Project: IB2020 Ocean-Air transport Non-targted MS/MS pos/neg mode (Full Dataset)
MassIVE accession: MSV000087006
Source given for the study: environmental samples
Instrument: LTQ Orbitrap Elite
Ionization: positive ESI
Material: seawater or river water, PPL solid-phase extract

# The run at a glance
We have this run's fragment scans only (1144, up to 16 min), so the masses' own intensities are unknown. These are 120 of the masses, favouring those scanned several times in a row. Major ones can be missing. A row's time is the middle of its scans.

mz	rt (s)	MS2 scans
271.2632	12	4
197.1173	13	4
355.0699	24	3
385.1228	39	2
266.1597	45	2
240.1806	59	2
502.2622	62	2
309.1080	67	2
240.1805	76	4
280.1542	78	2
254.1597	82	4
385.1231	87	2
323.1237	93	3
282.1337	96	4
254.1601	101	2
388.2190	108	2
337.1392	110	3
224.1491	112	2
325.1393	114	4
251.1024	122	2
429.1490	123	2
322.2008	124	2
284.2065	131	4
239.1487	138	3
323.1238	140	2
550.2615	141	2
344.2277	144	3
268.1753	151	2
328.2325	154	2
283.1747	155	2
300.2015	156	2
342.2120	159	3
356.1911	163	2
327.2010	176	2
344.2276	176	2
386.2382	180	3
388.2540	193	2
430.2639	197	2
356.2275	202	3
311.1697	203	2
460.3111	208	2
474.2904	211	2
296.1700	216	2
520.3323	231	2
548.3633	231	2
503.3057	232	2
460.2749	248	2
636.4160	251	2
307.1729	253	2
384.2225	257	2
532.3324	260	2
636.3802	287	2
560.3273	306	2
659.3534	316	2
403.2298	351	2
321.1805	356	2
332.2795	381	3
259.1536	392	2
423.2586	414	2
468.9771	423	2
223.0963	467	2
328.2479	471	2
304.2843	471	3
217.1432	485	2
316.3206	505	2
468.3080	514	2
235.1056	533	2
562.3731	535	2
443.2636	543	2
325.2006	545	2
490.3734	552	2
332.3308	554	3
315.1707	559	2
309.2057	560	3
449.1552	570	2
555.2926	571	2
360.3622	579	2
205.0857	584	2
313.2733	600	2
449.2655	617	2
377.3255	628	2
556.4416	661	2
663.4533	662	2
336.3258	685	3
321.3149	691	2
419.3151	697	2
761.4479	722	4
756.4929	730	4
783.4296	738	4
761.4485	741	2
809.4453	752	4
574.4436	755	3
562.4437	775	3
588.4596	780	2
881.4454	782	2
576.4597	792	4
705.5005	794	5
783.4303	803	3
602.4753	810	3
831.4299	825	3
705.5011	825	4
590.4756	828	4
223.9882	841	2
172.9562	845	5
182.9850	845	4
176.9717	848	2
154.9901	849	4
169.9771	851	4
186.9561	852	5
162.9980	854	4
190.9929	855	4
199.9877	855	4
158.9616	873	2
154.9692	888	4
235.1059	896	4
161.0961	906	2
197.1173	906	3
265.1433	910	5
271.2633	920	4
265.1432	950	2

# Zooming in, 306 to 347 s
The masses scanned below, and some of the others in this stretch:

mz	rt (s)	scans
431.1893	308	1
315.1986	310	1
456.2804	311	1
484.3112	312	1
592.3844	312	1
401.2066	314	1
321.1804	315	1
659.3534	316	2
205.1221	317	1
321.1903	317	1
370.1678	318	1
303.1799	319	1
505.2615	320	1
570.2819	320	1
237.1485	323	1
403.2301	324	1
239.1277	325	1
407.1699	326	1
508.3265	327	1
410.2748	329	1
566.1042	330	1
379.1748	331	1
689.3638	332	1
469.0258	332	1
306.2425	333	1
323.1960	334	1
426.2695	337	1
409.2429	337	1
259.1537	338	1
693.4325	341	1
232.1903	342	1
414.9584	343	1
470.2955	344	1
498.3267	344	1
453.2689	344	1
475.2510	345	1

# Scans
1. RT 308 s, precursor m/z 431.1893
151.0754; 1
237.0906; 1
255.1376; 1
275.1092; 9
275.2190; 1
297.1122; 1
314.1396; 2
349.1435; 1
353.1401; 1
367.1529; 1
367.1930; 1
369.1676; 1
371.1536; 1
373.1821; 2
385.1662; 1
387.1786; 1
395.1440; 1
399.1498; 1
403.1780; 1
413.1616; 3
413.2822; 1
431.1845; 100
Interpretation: Formula: undetermined. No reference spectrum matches.

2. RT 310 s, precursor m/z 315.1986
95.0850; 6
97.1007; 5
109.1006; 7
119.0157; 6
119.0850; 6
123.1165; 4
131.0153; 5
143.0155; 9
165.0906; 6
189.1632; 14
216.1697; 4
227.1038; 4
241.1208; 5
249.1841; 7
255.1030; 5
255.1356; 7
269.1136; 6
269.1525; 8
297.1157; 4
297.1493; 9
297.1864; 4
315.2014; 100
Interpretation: Neutral losses: H2O to 297.1864. Low-mass fragments fit 123.1165 C9H15+, 109.1006 C8H13+, 97.1007 C7H13+, 95.0850 C7H11+. Formula: undetermined. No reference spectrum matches.

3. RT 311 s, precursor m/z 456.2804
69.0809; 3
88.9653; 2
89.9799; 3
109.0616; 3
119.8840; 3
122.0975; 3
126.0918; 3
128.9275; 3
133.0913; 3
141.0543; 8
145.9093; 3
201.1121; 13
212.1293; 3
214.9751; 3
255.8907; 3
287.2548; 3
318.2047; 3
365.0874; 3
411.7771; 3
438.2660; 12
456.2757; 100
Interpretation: Ion formula C20H42NO10+; adduct and structure open. This scan alone may not settle the call.

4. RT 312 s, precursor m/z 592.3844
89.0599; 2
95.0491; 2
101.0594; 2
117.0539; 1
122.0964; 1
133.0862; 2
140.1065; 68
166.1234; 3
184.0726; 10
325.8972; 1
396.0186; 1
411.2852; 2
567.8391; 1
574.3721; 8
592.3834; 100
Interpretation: Ion formula probably C33H54NO8+. This scan alone may not settle the call. (p = 0.89).
Fragment ions: 592.3834 C33H54NO8+ (precursor); 574.3721 C33H52NO7+ loss of H2O; 140.1065 C8H14NO+

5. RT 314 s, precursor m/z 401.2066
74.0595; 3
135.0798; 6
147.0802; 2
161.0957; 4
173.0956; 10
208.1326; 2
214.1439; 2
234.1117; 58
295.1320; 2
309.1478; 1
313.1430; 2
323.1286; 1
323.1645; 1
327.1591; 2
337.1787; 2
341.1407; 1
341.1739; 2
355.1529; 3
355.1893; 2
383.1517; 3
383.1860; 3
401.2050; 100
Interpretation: C22H29N2O5+; most likely C22H28N2O5 as [M+H]+. No structure assigned. This scan alone may not settle the call. (p = 0.82).
Ranked candidates for C22H28N2O5 [M+H]+: CC(Cc1ccc(OCC2CNC(=O)O2)cc1)NCC(O)COc1ccccc1 (in silico): 0.16; something else: 0.84
Fragment ions: 401.2050 C22H29N2O5+ (precursor); 355.1529 C21H23O5+ loss of CH6N2; 234.1117 C13H16NO3+; 173.0956 C12H13O+; 161.0957 C11H13O+; 135.0798 C9H11O+; 74.0595 C3H8NO+

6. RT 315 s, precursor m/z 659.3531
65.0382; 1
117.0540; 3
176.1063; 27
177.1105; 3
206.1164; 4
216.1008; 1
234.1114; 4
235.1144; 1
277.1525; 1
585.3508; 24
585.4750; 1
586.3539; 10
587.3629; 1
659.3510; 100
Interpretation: Neutral losses: C2H2O3 to 585.3508. Low-mass fragments fit 117.0540 C5H9O3+. Formula: undetermined. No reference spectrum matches.

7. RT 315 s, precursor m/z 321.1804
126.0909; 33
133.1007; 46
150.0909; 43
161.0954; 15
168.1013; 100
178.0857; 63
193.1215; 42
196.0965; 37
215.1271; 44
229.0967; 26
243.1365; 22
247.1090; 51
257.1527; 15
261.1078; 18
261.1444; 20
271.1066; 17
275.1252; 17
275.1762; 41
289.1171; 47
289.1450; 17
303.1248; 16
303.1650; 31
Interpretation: Ion formula C17H25N2O4+; adduct and structure open. This scan alone may not settle the call. (p = 0.93).
Fragment ions: 243.1365 C16H19O2+ loss of CH6N2O2; 215.1271 C11H19O4+; 196.0965 C10H14NO3+; 193.1215 C12H17O2+; 178.0857 C10H12NO2+; 168.1013 C9H14NO2+; 161.0954 C11H13O+; 150.0909 C9H12NO+; 133.1007 C10H13+; 126.0909 C7H12NO+

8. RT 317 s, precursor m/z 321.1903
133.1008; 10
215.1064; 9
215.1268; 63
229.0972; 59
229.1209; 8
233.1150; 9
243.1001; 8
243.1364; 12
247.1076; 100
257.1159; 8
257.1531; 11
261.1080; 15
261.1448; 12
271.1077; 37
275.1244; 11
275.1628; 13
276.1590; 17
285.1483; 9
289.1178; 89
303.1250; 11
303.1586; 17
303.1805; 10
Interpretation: Ion formula C15H29O7+; adduct and structure open. Another ion of the same compound would help confirm this. Much of the strong signal is not assigned to this ion.

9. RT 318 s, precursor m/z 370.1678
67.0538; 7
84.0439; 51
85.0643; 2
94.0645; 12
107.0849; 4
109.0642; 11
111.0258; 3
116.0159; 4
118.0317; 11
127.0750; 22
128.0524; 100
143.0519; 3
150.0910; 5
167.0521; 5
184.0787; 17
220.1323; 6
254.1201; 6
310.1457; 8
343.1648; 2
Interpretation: C18H28NO5S+; most likely C18H27NO5S as [M+H]+. No structure assigned. (p = 0.84).
Fragment ions: 310.1457 C16H24NO3S+ loss of C2H4O2; 254.1201 C13H20NO2S+; 220.1323 C13H18NO2+; 184.0787 C9H14NOS+; 167.0521 C9H11OS+; 150.0910 C9H12NO+; 128.0524 C6H10NS+; 127.0750 C7H11O2+; 118.0317 C4H8NOS+; 116.0159 C4H6NOS+; 109.0642 C7H9O+; 94.0645 C6H8N+; 84.0439 C4H6NO+; 67.0538 C5H7+

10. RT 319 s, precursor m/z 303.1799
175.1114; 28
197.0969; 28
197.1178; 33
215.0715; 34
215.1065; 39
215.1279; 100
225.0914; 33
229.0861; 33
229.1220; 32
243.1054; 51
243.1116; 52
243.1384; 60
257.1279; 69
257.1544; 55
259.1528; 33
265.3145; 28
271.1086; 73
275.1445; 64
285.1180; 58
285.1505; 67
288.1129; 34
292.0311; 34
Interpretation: Ion formula C15H27O6+; adduct and structure open. This scan alone may not settle the call.

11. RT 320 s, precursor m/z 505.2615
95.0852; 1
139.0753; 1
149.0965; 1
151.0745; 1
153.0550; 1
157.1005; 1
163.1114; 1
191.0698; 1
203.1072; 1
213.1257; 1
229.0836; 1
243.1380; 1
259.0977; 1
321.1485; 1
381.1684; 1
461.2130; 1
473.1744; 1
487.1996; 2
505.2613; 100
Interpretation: Ion formula C22H42NaO11+; adduct and structure open. Another ion of the same compound would help confirm this.

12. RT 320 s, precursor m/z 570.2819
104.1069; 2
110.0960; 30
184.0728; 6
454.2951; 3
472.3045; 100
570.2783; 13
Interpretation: Neutral losses: H3PO4 to 472.3045. Low-mass fragments fit 110.0960 C7H12N+. Formula: undetermined. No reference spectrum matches.

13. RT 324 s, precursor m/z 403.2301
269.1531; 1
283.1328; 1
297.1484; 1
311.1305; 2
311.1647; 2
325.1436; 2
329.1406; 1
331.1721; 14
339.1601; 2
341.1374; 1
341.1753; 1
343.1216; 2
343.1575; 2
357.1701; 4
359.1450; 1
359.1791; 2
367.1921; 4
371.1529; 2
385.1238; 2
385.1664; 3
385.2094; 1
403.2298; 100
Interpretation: Reads as calcium adduct ion (CaC18H39N2O3S+). (p = 0.52)

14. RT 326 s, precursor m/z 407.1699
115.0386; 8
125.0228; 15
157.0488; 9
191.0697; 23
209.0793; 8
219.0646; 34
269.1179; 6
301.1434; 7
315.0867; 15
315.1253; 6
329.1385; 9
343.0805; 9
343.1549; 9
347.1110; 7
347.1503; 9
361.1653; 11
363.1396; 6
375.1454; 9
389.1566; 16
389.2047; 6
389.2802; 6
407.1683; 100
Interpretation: C21H27O8+; most likely C21H26O8 as [M+H]+. No structure assigned.

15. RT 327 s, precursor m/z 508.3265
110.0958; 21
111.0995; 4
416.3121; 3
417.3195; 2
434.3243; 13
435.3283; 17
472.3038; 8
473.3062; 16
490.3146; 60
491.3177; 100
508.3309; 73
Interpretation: Neutral losses: H2O to 490.3146, C2H2O3 to 434.3243. Low-mass fragments fit 110.0958 C7H12N+. Formula: undetermined. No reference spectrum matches.

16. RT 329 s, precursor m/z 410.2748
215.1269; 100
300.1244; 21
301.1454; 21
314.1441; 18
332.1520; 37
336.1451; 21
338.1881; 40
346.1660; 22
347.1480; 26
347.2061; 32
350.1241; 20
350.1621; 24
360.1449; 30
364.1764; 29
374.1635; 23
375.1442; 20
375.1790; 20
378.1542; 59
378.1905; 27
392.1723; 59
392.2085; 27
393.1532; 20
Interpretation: Ion formula probably C19H40NO8+. This scan alone may not settle the call.

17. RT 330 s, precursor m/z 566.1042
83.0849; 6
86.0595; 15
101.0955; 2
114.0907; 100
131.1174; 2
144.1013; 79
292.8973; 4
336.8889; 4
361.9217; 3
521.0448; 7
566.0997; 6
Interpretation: Low-mass fragments fit 144.1013 C7H14NO2+, 114.0907 C6H12NO+, 86.0595 C4H8NO+, 83.0849 C6H11+. Formula: undetermined. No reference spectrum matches.

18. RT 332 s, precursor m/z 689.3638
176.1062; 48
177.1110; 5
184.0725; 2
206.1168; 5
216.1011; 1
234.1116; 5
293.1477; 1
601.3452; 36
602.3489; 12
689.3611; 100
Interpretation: Candidate ion formulas, none certain: C36H53N2O11+ 0.28. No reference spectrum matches.

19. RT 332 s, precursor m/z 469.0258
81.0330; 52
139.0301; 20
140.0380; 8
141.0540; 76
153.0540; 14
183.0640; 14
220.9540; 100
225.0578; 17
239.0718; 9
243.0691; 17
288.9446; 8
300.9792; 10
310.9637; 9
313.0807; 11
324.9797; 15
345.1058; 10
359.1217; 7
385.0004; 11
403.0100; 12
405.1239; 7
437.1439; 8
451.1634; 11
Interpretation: Low-mass fragments fit 153.0540 C8H9O3+, 141.0540 C7H9O3+, 81.0330 C5H5O+. Formula: undetermined. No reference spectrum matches.

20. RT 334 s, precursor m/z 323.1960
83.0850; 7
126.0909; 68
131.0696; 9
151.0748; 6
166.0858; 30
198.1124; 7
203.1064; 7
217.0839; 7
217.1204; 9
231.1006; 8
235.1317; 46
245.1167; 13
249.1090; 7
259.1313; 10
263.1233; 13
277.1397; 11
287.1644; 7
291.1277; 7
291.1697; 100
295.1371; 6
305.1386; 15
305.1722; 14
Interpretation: Ion formula probably C17H27N2O4+. (p = 0.59).
Fragment ions: 291.1697 C16H23N2O3+ loss of CH4O; 259.1313 C16H19O3+; 245.1167 C15H17O3+; 235.1317 C14H19O3+ loss of C3H8N2O; 231.1006 C14H15O3+; 217.1204 C14H17O2+; 203.1064 C13H15O2+; 198.1124 C10H16NO3+; 166.0858 C9H12NO2+; 151.0748 C9H11O2+; 131.0696 C6H11O3+; 126.0909 C7H12NO+; 83.0850 C6H11+

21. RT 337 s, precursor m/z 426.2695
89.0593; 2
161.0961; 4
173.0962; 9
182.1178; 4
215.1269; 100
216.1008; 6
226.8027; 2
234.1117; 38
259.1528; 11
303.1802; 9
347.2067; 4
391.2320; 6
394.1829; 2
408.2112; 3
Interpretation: Candidate ion formulas, none certain: C19H40NO9+ 0.36. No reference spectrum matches.

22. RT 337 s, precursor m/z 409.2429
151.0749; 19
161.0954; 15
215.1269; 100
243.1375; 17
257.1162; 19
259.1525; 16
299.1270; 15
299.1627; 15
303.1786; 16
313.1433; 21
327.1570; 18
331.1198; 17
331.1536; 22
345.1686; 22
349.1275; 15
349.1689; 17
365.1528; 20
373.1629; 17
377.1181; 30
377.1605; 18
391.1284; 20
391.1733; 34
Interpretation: Ion formula C19H37O9+; adduct and structure open. This scan alone may not settle the call.

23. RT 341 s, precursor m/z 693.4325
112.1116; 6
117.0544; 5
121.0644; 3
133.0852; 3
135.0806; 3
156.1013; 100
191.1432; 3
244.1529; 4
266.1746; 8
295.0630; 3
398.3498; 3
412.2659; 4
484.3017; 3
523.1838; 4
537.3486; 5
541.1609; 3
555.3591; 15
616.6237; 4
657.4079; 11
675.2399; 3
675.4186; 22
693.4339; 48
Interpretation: Neutral losses: H2O to 675.4186, 2 H2O to 657.4079. Low-mass fragments fit 156.1013 C8H14NO2+, 112.1116 C7H14N+. Formula: undetermined. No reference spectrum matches.

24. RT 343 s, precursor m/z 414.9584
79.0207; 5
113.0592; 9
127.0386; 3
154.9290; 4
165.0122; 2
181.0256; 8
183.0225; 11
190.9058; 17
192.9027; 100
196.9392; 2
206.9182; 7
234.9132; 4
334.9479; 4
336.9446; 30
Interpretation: Likely inorganic or metal-containing ion. (p = 0.80)

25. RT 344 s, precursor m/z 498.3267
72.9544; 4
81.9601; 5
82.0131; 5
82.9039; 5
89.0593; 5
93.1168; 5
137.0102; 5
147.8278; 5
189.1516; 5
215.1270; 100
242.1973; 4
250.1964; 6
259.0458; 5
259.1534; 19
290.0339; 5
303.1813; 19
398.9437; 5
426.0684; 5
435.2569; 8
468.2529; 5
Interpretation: Ion formula probably C23H48NO10+. This spectrum alone may not be enough to confirm it. (p = 0.67).
Ranked candidates for C23H44O10 [M+NH4]+: O=C(O)CCCCCCCCCC(=O)OCCOCCOCCOCCOCCOCCO (in silico): 0.10; something else: 0.90
Fragment ions: 435.2569 C21H39O9+; 259.1534 C13H23O5+; 215.1270 C11H19O4+; 89.0593 C4H9O2+

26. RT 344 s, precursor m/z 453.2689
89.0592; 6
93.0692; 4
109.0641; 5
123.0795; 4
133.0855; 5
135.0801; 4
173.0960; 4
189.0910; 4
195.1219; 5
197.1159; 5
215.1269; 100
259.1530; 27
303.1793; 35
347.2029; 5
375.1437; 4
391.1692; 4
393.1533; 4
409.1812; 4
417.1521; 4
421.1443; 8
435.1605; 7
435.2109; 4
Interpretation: C21H41O10+; most likely C21H40O10 as [M+H]+. No structure assigned. (p = 0.84).
Fragment ions: 303.1793 C15H27O6+; 259.1530 C13H23O5+; 215.1269 C11H19O4+; 197.1159 C11H17O3+; 195.1219 C8H19O5+; 189.0910 C12H13O2+; 133.0855 C6H13O3+; 109.0641 C7H9O+; 93.0692 C7H9+; 89.0592 C4H9O2+

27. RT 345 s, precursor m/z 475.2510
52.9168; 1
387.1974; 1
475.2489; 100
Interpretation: Appears at about the same time as scan 26, and the two masses fit one molecule, C21H40O10, as [M+H]+ there and [M+Na]+ here. So this ion is probably C21H40NaO10+.

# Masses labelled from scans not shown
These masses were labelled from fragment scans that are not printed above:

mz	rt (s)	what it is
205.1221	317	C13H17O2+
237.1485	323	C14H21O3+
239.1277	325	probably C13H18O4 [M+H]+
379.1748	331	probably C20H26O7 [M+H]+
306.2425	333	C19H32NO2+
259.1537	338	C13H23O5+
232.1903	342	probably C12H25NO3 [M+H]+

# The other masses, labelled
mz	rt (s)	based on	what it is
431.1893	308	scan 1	not assigned
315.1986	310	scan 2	not assigned
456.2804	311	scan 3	probably C20H42NO10+
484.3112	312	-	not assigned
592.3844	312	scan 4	tentatively C33H54NO8+
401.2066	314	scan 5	probably C22H28N2O5 [M+H]+
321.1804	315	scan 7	probably C17H25N2O4+
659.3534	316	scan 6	not assigned
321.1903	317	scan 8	probably C15H29O7+ (the spectrum may be mixed)
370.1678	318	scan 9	probably C18H27NO5S [M+H]+
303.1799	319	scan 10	probably C15H27O6+
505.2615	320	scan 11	probably C22H42NaO11+
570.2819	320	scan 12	not assigned
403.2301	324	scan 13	probably a calcium adduct ion
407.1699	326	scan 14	probably C21H26O8 [M+H]+
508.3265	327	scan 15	not assigned
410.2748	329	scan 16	tentatively C19H40NO8+
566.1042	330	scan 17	not assigned
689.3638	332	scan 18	not assigned
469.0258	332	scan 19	not assigned
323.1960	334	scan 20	tentatively C17H27N2O4+
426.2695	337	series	probably a PEG-type polymer or detergent, in a series with steps of C2H4O
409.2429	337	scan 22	probably C19H37O9+
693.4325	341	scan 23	not assigned
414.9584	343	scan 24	probably an inorganic or metal-containing ion
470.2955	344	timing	probably [M+NH4]+ of the molecule that gives 453.2689 (C21H40O10)
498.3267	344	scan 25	tentatively C23H48NO10+
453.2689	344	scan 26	probably C21H40O10 [M+H]+
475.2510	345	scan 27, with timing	probably [M+Na]+ of the molecule that gives 453.2689 (C21H40O10)

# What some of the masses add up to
- At 344 s, 3 masses probably come from one molecule, C21H40O10: 453.2689 [M+H]+, 475.2510 [M+Na]+ and 470.2955 [M+NH4]+.